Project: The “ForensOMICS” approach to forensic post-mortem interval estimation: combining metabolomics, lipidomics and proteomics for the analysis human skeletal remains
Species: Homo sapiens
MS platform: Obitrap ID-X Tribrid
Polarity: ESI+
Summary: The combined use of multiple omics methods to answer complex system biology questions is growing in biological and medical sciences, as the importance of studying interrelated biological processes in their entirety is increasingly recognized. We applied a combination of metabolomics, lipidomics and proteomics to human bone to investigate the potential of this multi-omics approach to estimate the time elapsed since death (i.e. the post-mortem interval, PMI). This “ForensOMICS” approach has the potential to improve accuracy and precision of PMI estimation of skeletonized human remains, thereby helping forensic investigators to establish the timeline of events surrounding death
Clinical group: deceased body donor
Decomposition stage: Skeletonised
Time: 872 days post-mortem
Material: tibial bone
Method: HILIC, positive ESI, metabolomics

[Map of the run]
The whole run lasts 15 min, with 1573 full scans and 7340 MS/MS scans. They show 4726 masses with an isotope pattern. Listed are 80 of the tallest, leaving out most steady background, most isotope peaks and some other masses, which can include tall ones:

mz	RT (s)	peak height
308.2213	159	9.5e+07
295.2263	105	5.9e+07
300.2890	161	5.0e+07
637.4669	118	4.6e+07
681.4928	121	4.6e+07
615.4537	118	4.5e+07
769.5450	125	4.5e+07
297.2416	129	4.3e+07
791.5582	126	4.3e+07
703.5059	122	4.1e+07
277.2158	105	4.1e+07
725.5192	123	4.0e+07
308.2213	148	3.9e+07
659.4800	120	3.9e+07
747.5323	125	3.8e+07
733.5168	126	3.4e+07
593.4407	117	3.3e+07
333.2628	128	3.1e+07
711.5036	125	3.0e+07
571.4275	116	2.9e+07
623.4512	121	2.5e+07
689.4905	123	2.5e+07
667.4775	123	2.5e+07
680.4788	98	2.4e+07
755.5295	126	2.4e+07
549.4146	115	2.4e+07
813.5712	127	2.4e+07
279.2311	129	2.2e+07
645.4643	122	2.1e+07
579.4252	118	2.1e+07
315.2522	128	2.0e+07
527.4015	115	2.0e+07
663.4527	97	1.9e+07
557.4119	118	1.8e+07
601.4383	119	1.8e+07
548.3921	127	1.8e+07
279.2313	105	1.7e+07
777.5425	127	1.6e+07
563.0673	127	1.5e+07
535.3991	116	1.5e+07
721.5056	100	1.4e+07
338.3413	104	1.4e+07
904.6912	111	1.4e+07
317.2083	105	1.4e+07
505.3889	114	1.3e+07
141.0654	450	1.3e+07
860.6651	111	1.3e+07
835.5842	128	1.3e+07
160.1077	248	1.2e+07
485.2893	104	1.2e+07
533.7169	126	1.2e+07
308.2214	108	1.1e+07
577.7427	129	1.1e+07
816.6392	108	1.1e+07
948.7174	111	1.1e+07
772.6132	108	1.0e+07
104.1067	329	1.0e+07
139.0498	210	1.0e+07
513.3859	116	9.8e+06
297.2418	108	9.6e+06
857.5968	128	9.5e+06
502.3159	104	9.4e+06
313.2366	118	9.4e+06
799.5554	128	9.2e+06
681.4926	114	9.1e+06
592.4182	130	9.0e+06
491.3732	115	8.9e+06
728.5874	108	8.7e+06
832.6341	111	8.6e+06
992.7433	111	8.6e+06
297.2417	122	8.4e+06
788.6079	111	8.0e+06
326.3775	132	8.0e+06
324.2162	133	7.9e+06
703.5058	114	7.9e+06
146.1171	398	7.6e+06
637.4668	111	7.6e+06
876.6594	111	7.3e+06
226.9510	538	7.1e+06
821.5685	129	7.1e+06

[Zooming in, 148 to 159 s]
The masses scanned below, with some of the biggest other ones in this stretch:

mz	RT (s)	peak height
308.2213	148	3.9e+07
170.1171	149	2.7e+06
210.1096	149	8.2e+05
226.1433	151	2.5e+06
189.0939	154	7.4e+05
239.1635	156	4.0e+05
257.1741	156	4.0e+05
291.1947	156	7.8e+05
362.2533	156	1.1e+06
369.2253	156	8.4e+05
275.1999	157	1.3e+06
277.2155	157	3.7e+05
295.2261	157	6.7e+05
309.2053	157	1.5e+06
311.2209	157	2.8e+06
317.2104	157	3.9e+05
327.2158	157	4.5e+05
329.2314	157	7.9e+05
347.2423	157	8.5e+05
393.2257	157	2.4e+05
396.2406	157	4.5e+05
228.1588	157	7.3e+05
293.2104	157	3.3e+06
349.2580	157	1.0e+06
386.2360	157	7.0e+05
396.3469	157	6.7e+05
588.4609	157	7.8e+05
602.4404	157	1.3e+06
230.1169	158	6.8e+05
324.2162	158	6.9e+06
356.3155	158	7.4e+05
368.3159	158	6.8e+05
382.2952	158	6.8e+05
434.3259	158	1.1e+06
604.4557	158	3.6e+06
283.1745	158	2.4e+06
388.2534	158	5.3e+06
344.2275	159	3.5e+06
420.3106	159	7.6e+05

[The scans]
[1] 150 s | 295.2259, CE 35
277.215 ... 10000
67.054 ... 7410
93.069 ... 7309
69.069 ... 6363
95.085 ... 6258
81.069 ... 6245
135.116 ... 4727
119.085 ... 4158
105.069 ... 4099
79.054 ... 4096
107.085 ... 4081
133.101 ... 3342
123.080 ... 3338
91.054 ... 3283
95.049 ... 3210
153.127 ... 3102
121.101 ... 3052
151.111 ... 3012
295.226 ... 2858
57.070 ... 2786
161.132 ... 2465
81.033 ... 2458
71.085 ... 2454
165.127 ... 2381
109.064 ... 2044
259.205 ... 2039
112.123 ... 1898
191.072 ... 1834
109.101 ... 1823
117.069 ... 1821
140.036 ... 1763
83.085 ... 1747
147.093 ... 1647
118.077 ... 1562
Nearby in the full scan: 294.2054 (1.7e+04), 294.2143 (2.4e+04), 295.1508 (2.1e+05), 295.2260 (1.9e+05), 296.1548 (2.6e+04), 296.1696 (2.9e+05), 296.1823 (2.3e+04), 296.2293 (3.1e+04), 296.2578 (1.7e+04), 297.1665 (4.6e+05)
Ion C18H31O3+, likely [M+H]+ of C18H30O3; structure open.
Peaks:
- 295.226 C18H31O3+ (precursor)
- 277.215 C18H29O2+ (H2O lost)
- 259.205 C18H27O+ (2 H2O lost)
- 165.127 C11H17O+
- 161.132 C12H17+
- 153.127 C10H17O+
- 151.111 C10H15O+
- 135.116 C10H15+
- 133.101 C10H13+
- 123.080 C8H11O+
- 121.101 C9H13+
- 119.085 C9H11+
- 118.077 C9H10+•
- 117.069 C9H9+
- 109.101 C8H13+
- 109.064 C7H9O+
- 107.085 C8H11+
- 105.069 C8H9+
- 95.085 C7H11+
- 95.049 C6H7O+
- 93.069 C7H9+
- 91.054 C7H7+
- 83.085 C6H11+
- 81.069 C6H9+
- 81.033 C5H5O+
- 79.054 C6H7+
- 71.085 C5H11+
- 69.069 C5H9+
- 67.054 C5H7+
- 57.070 C4H9+

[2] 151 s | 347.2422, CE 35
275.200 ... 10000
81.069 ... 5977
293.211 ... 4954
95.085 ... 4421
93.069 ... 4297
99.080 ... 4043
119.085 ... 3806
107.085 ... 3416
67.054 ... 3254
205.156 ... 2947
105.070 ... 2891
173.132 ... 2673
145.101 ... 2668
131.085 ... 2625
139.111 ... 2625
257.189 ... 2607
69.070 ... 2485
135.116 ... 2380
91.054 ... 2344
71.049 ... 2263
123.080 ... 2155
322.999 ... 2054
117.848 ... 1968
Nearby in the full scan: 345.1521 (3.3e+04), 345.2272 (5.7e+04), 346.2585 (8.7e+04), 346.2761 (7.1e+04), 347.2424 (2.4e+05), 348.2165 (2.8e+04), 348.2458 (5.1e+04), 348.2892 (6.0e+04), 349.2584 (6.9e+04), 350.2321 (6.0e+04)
Ion C18H35O6+, likely [M+H]+ of C18H34O6; structure open.
Peaks:
- 293.211 C18H29O3+ (3 H2O lost)
- 275.200 C18H27O2+
- 257.189 C18H25O+
- 173.132 C13H17+
- 145.101 C11H13+
- 139.111 C9H15O+
- 135.116 C10H15+
- 131.085 C10H11+
- 123.080 C8H11O+
- 119.085 C9H11+
- 107.085 C8H11+
- 105.070 C8H9+
- 99.080 C6H11O+
- 95.085 C7H11+
- 93.069 C7H9+
- 91.054 C7H7+
- 81.069 C6H9+
- 71.049 C4H7O+
- 69.070 C5H9+
- 67.054 C5H7+

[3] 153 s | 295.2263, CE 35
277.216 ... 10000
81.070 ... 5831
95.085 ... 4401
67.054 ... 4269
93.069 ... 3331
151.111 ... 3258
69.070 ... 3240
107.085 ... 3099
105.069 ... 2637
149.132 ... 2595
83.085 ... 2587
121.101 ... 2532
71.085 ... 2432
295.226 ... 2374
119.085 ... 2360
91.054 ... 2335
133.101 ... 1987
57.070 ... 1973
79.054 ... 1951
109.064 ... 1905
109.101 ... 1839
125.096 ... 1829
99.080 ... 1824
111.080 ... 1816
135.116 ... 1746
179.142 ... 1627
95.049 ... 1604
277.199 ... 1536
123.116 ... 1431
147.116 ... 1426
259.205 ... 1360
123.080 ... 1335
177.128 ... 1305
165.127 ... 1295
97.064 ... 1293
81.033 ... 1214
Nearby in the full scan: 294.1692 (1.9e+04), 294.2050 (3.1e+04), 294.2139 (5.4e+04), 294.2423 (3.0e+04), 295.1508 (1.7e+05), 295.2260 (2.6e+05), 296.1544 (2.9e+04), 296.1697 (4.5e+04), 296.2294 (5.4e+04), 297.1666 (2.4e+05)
The ion is C18H31O3+.
Peaks:
- 295.226 C18H31O3+ (precursor)
- 277.216 C18H29O2+ (H2O lost)
- 259.205 C18H27O+ (2 H2O lost)
- 179.142 C12H19O+
- 177.128 C12H17O+
- 165.127 C11H17O+
- 151.111 C10H15O+
- 149.132 C11H17+
- 147.116 C11H15+
- 135.116 C10H15+
- 133.101 C10H13+
- 125.096 C8H13O+
- 123.116 C9H15+
- 123.080 C8H11O+
- 121.101 C9H13+
- 119.085 C9H11+
- 111.080 C7H11O+
- 109.101 C8H13+
- 109.064 C7H9O+
- 107.085 C8H11+
- 105.069 C8H9+
- 99.080 C6H11O+
- 97.064 C6H9O+
- 95.085 C7H11+
- 95.049 C6H7O+
- 93.069 C7H9+
- 91.054 C7H7+
- 83.085 C6H11+
- 81.070 C6H9+
- 81.033 C5H5O+
- 79.054 C6H7+
- 71.085 C5H11+
- 69.070 C5H9+
- 67.054 C5H7+
- 57.070 C4H9+

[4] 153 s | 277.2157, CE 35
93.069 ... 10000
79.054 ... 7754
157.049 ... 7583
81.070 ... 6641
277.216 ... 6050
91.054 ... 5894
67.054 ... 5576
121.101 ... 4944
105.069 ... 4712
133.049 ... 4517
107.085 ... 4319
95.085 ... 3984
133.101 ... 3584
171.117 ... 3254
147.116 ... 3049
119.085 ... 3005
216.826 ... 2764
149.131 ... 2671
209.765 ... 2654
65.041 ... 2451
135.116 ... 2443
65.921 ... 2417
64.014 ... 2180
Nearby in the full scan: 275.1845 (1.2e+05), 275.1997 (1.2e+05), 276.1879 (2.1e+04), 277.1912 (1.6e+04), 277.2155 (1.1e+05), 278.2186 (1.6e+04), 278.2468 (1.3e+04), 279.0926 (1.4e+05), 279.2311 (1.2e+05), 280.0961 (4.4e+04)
Comes out with scan 1, and together they fit one molecule, C18H30O3, as [M+H]+ there and [M+H-H2O]+ here. That would make the ion C18H29O2+.
Peaks:
- 277.216 C18H29O2+ (precursor)
- 149.131 C11H17+
- 147.116 C11H15+
- 135.116 C10H15+
- 133.101 C10H13+
- 121.101 C9H13+
- 119.085 C9H11+
- 107.085 C8H11+
- 105.069 C8H9+
- 95.085 C7H11+
- 93.069 C7H9+
- 91.054 C7H7+
- 81.070 C6H9+
- 79.054 C6H7+
- 67.054 C5H7+

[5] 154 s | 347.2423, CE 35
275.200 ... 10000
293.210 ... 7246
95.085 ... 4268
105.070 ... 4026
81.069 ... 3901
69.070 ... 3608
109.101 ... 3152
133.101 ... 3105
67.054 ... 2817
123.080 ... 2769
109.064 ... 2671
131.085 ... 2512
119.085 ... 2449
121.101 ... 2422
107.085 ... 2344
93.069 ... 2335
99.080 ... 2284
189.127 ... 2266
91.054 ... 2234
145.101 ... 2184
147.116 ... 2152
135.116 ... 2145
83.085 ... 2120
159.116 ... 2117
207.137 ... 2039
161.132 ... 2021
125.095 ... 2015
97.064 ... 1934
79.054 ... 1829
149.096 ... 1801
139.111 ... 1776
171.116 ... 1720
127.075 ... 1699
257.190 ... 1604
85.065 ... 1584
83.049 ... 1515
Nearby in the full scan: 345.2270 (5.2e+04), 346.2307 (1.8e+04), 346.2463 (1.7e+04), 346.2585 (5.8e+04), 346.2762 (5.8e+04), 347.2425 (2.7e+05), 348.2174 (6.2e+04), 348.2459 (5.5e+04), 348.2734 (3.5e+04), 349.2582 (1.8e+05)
Ion C18H35O6+, likely [M+H]+ of C18H34O6; structure open. Class: Fatty Acyls.
Peaks:
- 293.210 C18H29O3+ (3 H2O lost)
- 275.200 C18H27O2+
- 189.127 C13H17O+
- 171.116 C13H15+
- 161.132 C12H17+
- 159.116 C12H15+
- 149.096 C10H13O+
- 147.116 C11H15+
- 145.101 C11H13+
- 139.111 C9H15O+
- 135.116 C10H15+
- 133.101 C10H13+
- 131.085 C10H11+
- 127.075 C7H11O2+
- 125.095 C8H13O+
- 123.080 C8H11O+
- 121.101 C9H13+
- 119.085 C9H11+
- 109.101 C8H13+
- 109.064 C7H9O+
- 107.085 C8H11+
- 105.070 C8H9+
- 99.080 C6H11O+
- 97.064 C6H9O+
- 95.085 C7H11+
- 93.069 C7H9+
- 91.054 C7H7+
- 85.065 C5H9O+
- 83.085 C6H11+
- 83.049 C5H7O+
- 81.069 C6H9+
- 79.054 C6H7+
- 69.070 C5H9+
- 67.054 C5H7+

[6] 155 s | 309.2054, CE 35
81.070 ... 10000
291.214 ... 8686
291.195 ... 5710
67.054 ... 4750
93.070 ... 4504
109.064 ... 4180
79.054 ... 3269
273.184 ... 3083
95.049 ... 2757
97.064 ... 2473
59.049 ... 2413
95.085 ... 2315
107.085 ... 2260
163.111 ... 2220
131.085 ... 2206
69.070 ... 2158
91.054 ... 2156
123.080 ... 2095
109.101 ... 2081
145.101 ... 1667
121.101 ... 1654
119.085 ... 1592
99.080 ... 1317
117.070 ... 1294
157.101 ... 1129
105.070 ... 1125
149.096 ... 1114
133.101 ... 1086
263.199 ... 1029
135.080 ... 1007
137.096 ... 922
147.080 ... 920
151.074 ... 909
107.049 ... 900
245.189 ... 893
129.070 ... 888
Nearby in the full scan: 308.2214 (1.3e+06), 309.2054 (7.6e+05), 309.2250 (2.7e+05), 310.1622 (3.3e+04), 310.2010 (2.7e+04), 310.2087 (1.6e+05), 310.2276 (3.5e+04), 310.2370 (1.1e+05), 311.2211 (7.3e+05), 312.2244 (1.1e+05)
The ion is C18H29O4+.
Peaks:
- 291.195 C18H27O3+ (H2O lost)
- 273.184 C18H25O2+ (2 H2O lost)
- 263.199 C17H27O2+ (CH2O2 lost)
- 245.189 C17H25O+ (CH2O2 + H2O lost)
- 163.111 C11H15O+
- 157.101 C12H13+
- 151.074 C9H11O2+
- 149.096 C10H13O+
- 147.080 C10H11O+
- 145.101 C11H13+
- 137.096 C9H13O+
- 135.080 C9H11O+
- 133.101 C10H13+
- 131.085 C10H11+
- 129.070 C10H9+
- 123.080 C8H11O+
- 121.101 C9H13+
- 119.085 C9H11+
- 117.070 C9H9+
- 109.101 C8H13+
- 109.064 C7H9O+
- 107.085 C8H11+
- 107.049 C7H7O+
- 105.070 C8H9+
- 99.080 C6H11O+
- 97.064 C6H9O+
- 95.085 C7H11+
- 95.049 C6H7O+
- 93.070 C7H9+
- 91.054 C7H7+
- 81.070 C6H9+
- 79.054 C6H7+
- 69.070 C5H9+
- 67.054 C5H7+
- 59.049 C3H7O+

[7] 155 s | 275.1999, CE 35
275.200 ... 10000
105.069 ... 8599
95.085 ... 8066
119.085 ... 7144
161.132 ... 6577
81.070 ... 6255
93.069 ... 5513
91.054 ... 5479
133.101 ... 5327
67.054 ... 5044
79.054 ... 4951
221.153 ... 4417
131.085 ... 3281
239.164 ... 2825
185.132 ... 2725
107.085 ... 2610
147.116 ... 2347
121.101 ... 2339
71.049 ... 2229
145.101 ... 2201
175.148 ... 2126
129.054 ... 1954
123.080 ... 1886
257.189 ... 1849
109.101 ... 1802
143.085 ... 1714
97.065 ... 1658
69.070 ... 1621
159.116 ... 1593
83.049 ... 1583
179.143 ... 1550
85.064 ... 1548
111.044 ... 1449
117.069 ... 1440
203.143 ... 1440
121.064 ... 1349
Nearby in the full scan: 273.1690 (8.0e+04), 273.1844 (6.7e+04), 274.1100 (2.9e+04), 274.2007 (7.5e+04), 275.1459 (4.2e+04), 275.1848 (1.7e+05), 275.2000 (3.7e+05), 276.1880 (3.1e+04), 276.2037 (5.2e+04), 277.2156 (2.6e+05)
Appears at about the same time as scan 2, which has this ion among its fragments, so it may be a piece formed before the scan. From this scan alone: The ion is C18H27O2+. Class: Fatty Acyls. May be an in-source fragment.
Peaks:
- 275.200 C18H27O2+ (precursor)
- 257.189 C18H25O+ (H2O lost)
- 221.153 C14H21O2+ (C4H6 lost)
- 203.143 C14H19O+ (C4H8O lost)
- 185.132 C14H17+ (C4H10O2 lost)
- 179.143 C12H19O+ (C6H8O lost)
- 175.148 C13H19+
- 161.132 C12H17+
- 159.116 C12H15+
- 147.116 C11H15+
- 145.101 C11H13+
- 143.085 C11H11+
- 133.101 C10H13+
- 131.085 C10H11+
- 123.080 C8H11O+
- 121.101 C9H13+
- 121.064 C8H9O+
- 119.085 C9H11+
- 117.069 C9H9+
- 111.044 C6H7O2+
- 109.101 C8H13+
- 107.085 C8H11+
- 105.069 C8H9+
- 97.065 C6H9O+
- 95.085 C7H11+
- 93.069 C7H9+
- 91.054 C7H7+
- 85.064 C5H9O+
- 83.049 C5H7O+
- 81.070 C6H9+
- 79.054 C6H7+
- 71.049 C4H7O+
- 69.070 C5H9+
- 67.054 C5H7+

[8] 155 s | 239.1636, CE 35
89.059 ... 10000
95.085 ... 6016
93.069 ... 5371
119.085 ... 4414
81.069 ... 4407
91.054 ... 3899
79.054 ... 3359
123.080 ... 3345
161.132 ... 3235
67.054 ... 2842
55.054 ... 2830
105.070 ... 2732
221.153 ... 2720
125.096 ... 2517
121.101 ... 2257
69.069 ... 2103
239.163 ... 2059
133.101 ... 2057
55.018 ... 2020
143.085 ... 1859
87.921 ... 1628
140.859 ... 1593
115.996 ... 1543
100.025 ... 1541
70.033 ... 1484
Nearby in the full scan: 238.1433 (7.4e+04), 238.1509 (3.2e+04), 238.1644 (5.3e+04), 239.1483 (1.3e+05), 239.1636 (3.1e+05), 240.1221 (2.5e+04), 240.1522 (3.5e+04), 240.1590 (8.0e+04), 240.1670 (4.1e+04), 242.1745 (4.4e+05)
The ion is C14H23O3+.
Peaks:
- 239.163 C14H23O3+ (precursor)
- 221.153 C14H21O2+ (H2O lost)
- 161.132 C12H17+ (C2H6O3 lost)
- 143.085 C11H11+
- 133.101 C10H13+
- 125.096 C8H13O+
- 123.080 C8H11O+
- 121.101 C9H13+
- 119.085 C9H11+
- 105.070 C8H9+
- 95.085 C7H11+
- 93.069 C7H9+
- 91.054 C7H7+
- 81.069 C6H9+
- 79.054 C6H7+
- 69.069 C5H9+
- 67.054 C5H7+
- 55.054 C4H7+
- 55.018 C3H3O+

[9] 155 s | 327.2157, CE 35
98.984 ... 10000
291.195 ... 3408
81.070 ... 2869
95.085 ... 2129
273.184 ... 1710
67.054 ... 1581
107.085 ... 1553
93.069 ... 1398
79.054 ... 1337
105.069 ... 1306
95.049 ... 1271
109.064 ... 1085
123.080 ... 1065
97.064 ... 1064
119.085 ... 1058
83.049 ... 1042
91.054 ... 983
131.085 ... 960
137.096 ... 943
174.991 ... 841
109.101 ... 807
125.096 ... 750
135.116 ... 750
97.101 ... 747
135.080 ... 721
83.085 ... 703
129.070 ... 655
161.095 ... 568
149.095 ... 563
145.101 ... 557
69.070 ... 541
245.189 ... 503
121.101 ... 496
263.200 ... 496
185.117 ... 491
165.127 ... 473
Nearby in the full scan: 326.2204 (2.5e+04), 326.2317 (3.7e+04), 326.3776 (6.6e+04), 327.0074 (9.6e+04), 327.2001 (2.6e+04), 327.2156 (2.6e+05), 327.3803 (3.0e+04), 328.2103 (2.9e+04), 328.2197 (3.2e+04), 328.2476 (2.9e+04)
Ion C18H31O5+, likely [M+H]+ of C18H30O5; structure open.
Peaks:
- 291.195 C18H27O3+ (2 H2O lost)
- 273.184 C18H25O2+ (3 H2O lost)
- 263.200 C17H27O2+ (CH2O2 + H2O lost)
- 245.189 C17H25O+
- 185.117 C10H17O3+
- 165.127 C11H17O+
- 161.095 C11H13O+
- 149.095 C10H13O+
- 145.101 C11H13+
- 137.096 C9H13O+
- 135.116 C10H15+
- 135.080 C9H11O+
- 131.085 C10H11+
- 129.070 C10H9+
- 125.096 C8H13O+
- 123.080 C8H11O+
- 121.101 C9H13+
- 119.085 C9H11+
- 109.101 C8H13+
- 109.064 C7H9O+
- 107.085 C8H11+
- 105.069 C8H9+
- 97.101 C7H13+
- 97.064 C6H9O+
- 95.085 C7H11+
- 95.049 C6H7O+
- 93.069 C7H9+
- 91.054 C7H7+
- 83.085 C6H11+
- 83.049 C5H7O+
- 81.070 C6H9+
- 79.054 C6H7+
- 69.070 C5H9+
- 67.054 C5H7+

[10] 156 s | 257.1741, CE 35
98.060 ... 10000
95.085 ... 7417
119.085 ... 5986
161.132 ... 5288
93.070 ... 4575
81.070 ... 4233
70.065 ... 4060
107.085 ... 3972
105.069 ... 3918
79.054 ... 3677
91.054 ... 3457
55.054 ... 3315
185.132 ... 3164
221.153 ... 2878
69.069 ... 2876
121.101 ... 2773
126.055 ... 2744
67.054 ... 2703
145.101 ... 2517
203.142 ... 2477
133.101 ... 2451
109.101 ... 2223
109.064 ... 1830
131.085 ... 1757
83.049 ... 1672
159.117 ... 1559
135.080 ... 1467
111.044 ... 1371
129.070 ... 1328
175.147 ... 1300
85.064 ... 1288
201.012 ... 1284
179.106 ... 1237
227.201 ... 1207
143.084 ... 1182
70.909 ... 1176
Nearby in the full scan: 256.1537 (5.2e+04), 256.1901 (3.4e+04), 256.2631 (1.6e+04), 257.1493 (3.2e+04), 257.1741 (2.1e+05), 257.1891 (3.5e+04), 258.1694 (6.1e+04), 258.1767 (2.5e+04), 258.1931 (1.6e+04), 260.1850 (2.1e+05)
Mass differences fit 2 H2O to 221.153, 3 H2O to 203.142.

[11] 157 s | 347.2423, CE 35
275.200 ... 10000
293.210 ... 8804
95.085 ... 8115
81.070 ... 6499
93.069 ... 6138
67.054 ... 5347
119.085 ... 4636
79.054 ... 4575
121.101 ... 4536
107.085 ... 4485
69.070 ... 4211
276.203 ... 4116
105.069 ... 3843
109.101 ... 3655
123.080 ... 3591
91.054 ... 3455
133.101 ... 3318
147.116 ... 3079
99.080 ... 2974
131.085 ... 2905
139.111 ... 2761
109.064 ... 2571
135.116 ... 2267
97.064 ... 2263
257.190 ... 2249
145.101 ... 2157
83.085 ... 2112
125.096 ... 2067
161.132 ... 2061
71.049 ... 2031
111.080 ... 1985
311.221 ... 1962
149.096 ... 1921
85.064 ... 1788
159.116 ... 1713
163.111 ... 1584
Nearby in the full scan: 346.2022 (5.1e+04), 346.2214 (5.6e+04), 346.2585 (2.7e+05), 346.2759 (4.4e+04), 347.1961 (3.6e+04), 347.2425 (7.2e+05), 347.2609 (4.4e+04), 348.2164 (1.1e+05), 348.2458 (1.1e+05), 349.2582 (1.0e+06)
Ion C18H35O6+, likely [M+H]+ of C18H34O6; structure open. Class: Fatty Acyls.
Peaks:
- 311.221 C18H31O4+ (2 H2O lost)
- 293.210 C18H29O3+ (3 H2O lost)
- 275.200 C18H27O2+
- 257.190 C18H25O+
- 163.111 C11H15O+
- 161.132 C12H17+
- 159.116 C12H15+
- 149.096 C10H13O+
- 147.116 C11H15+
- 145.101 C11H13+
- 139.111 C9H15O+
- 135.116 C10H15+
- 133.101 C10H13+
- 131.085 C10H11+
- 125.096 C8H13O+
- 123.080 C8H11O+
- 121.101 C9H13+
- 119.085 C9H11+
- 111.080 C7H11O+
- 109.101 C8H13+
- 109.064 C7H9O+
- 107.085 C8H11+
- 105.069 C8H9+
- 99.080 C6H11O+
- 97.064 C6H9O+
- 95.085 C7H11+
- 93.069 C7H9+
- 91.054 C7H7+
- 85.064 C5H9O+
- 83.085 C6H11+
- 81.070 C6H9+
- 79.054 C6H7+
- 71.049 C4H7O+
- 69.070 C5H9+
- 67.054 C5H7+

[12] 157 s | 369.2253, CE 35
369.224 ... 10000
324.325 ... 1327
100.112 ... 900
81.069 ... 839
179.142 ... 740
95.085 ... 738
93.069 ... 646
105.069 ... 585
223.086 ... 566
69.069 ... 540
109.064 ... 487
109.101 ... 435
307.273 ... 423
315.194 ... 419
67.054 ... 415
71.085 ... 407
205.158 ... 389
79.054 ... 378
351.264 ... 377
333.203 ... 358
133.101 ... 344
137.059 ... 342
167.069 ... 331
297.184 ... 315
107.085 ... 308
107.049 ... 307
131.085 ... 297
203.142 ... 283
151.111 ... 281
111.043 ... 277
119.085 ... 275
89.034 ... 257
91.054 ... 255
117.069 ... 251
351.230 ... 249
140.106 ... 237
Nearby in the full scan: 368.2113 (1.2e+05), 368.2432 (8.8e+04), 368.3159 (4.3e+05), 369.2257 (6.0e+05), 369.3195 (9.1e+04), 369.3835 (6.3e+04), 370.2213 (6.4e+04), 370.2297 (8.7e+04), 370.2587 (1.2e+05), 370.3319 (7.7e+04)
Appears at about the same time as scan 2, and the two masses fit one molecule, C18H34O6, as [M+H]+ there and [M+Na]+ here. From this scan alone: Ion formula probably C20H33O6+. This ion alone may not settle the call.
Peaks:
- 369.224 C20H33O6+ (precursor)
- 315.194 C20H27O3+ (3 H2O lost)
- 297.184 C20H25O2+
- 205.158 C14H21O+
- 203.142 C14H19O+
- 179.142 C12H19O+
- 167.069 C9H11O3+
- 151.111 C10H15O+
- 137.059 C8H9O2+
- 133.101 C10H13+
- 131.085 C10H11+
- 119.085 C9H11+
- 117.069 C9H9+
- 111.043 C6H7O2+
- 109.101 C8H13+
- 109.064 C7H9O+
- 107.085 C8H11+
- 107.049 C7H7O+
- 105.069 C8H9+
- 95.085 C7H11+
- 93.069 C7H9+
- 91.054 C7H7+
- 81.069 C6H9+
- 79.054 C6H7+
- 71.085 C5H11+
- 69.069 C5H9+
- 67.054 C5H7+

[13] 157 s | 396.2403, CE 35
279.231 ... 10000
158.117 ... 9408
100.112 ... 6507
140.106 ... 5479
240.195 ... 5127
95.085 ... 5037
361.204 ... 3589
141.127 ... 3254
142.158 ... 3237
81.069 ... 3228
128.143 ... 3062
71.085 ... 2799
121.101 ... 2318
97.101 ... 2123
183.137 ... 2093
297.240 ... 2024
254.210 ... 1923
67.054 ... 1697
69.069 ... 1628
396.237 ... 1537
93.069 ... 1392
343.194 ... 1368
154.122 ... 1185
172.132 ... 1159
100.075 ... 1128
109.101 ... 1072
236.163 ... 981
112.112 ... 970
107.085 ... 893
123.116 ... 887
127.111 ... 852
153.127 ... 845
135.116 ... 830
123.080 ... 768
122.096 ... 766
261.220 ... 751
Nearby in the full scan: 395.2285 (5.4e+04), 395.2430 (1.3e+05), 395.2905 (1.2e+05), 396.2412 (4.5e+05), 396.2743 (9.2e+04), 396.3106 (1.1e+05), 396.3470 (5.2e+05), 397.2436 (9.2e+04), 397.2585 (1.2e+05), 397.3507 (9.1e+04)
Ion formula probably C18H38NO6S+. This scan alone may not settle the call. The spectrum may be mixed.
Peaks:
- 396.237 C18H38NO6S+ (precursor)
- 361.204 C18H33O5S+ (H2O + NH3 lost)
- 297.240 C18H33O3+
- 254.210 C15H28NO2+
- 240.195 C14H26NO2+
- 183.137 C11H19O2+
- 172.132 C9H18NO2+
- 158.117 C8H16NO2+
- 154.122 C9H16NO+
- 153.127 C10H17O+
- 141.127 C9H17O+
- 135.116 C10H15+
- 127.111 C8H15O+
- 123.116 C9H15+
- 123.080 C8H11O+
- 121.101 C9H13+
- 109.101 C8H13+
- 107.085 C8H11+
- 97.101 C7H13+
- 95.085 C7H11+
- 93.069 C7H9+
- 81.069 C6H9+
- 71.085 C5H11+
- 69.069 C5H9+
- 67.054 C5H7+

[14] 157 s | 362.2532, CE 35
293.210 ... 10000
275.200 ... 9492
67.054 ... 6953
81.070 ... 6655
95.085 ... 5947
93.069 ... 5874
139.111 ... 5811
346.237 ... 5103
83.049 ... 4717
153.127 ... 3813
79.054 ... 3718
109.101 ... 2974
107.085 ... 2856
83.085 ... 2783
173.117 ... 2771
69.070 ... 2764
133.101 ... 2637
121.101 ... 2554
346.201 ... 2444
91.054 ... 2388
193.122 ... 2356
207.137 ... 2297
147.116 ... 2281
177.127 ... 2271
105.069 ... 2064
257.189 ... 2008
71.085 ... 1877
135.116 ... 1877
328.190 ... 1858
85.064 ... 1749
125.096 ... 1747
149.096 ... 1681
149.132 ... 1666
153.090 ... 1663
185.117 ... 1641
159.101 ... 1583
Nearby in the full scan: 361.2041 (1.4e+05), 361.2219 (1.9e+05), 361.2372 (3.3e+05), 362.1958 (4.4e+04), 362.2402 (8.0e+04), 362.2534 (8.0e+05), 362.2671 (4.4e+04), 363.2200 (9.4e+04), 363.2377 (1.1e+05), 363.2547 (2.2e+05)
The ion is C18H36NO6+. This scan alone may not settle the call.
Peaks:
- 193.122 C12H17O2+
- 185.117 C10H17O3+
- 177.127 C12H17O+
- 173.117 C9H17O3+
- 159.101 C8H15O3+
- 153.127 C10H17O+
- 153.090 C9H13O2+
- 149.132 C11H17+
- 149.096 C10H13O+
- 147.116 C11H15+
- 139.111 C9H15O+
- 135.116 C10H15+
- 133.101 C10H13+
- 125.096 C8H13O+
- 121.101 C9H13+
- 109.101 C8H13+
- 107.085 C8H11+
- 105.069 C8H9+
- 95.085 C7H11+
- 93.069 C7H9+
- 91.054 C7H7+
- 85.064 C5H9O+
- 83.085 C6H11+
- 83.049 C5H7O+
- 81.070 C6H9+
- 79.054 C6H7+
- 71.085 C5H11+
- 69.070 C5H9+
- 67.054 C5H7+

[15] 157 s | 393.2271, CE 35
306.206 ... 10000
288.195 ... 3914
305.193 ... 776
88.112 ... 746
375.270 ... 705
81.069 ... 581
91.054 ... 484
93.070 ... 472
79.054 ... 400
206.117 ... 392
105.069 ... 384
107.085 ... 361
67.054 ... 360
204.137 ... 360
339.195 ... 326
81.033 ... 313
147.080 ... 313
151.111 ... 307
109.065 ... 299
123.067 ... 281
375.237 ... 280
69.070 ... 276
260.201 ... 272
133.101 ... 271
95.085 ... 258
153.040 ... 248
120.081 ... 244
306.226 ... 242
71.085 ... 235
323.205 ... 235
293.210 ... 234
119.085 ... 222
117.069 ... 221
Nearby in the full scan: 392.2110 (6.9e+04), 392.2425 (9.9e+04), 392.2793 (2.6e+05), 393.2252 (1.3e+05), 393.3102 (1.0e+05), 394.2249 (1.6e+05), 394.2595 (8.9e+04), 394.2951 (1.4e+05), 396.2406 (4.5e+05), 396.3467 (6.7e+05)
Unassigned.

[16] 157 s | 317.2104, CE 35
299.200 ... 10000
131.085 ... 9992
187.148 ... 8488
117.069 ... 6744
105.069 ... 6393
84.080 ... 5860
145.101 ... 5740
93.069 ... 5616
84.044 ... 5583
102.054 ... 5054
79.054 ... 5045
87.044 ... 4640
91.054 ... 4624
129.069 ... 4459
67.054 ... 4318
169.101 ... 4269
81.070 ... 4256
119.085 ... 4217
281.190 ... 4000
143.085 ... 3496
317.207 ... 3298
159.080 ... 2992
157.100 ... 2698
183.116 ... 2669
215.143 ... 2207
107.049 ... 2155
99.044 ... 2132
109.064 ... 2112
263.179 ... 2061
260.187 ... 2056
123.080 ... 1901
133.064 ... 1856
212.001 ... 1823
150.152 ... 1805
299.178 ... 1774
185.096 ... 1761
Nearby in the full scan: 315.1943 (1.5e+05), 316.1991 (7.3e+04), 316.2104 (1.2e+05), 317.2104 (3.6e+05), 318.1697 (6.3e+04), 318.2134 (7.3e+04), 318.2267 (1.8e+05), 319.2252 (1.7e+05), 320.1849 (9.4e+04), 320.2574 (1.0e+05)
Mass differences fit H2O to 299.200, 2 H2O to 281.190, 3 H2O to 263.179.

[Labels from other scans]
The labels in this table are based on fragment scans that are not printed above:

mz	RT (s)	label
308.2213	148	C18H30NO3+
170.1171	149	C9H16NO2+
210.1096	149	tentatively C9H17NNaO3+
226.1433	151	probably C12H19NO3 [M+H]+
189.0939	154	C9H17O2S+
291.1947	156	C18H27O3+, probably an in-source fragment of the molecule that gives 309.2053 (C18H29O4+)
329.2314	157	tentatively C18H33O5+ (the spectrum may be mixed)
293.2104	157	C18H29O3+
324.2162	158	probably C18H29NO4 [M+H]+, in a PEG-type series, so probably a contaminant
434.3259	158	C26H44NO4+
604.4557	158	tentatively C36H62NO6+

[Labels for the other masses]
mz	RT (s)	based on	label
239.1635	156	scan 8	C14H23O3+
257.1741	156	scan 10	unknown
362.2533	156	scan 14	probably C18H36NO6+
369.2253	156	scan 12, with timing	tentatively C20H33O6+, though it may just be [M+Na]+ of the molecule that gives 347.2423 (C18H34O6)
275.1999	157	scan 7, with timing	C18H27O2+, probably an in-source fragment of the molecule that gives 347.2423 (C18H34O6)
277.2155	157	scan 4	C18H29O2+
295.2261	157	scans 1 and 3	probably C18H30O3 [M+H]+
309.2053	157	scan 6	C18H29O4+
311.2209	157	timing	probably [M+H-2H2O]+ of the molecule that gives 347.2423 (C18H34O6)
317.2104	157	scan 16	unknown
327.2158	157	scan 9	probably C18H30O5 [M+H]+
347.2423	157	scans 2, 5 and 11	probably C18H34O6 [M+H]+
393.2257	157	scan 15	unknown
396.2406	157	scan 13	tentatively C18H38NO6S+ (the spectrum may be mixed)
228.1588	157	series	probably an ethoxylated polymer, in a series 44.026 Da apart in neutral mass
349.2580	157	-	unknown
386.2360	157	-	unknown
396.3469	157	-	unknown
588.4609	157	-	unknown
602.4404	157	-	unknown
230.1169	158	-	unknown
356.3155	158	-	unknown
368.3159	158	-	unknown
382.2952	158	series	probably an ethoxylated polymer, in a series 44.026 Da apart in neutral mass
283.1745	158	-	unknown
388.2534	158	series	probably an ethoxylated polymer, in a series 44.026 Da apart in neutral mass
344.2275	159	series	probably an ethoxylated polymer, in a series 44.026 Da apart in neutral mass
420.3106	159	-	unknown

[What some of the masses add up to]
- At 157 s, 3 masses probably come from one molecule, C18H34O6: 347.2423 [M+H]+, 311.2209 [M+H-2H2O]+ and 275.1999 fragment.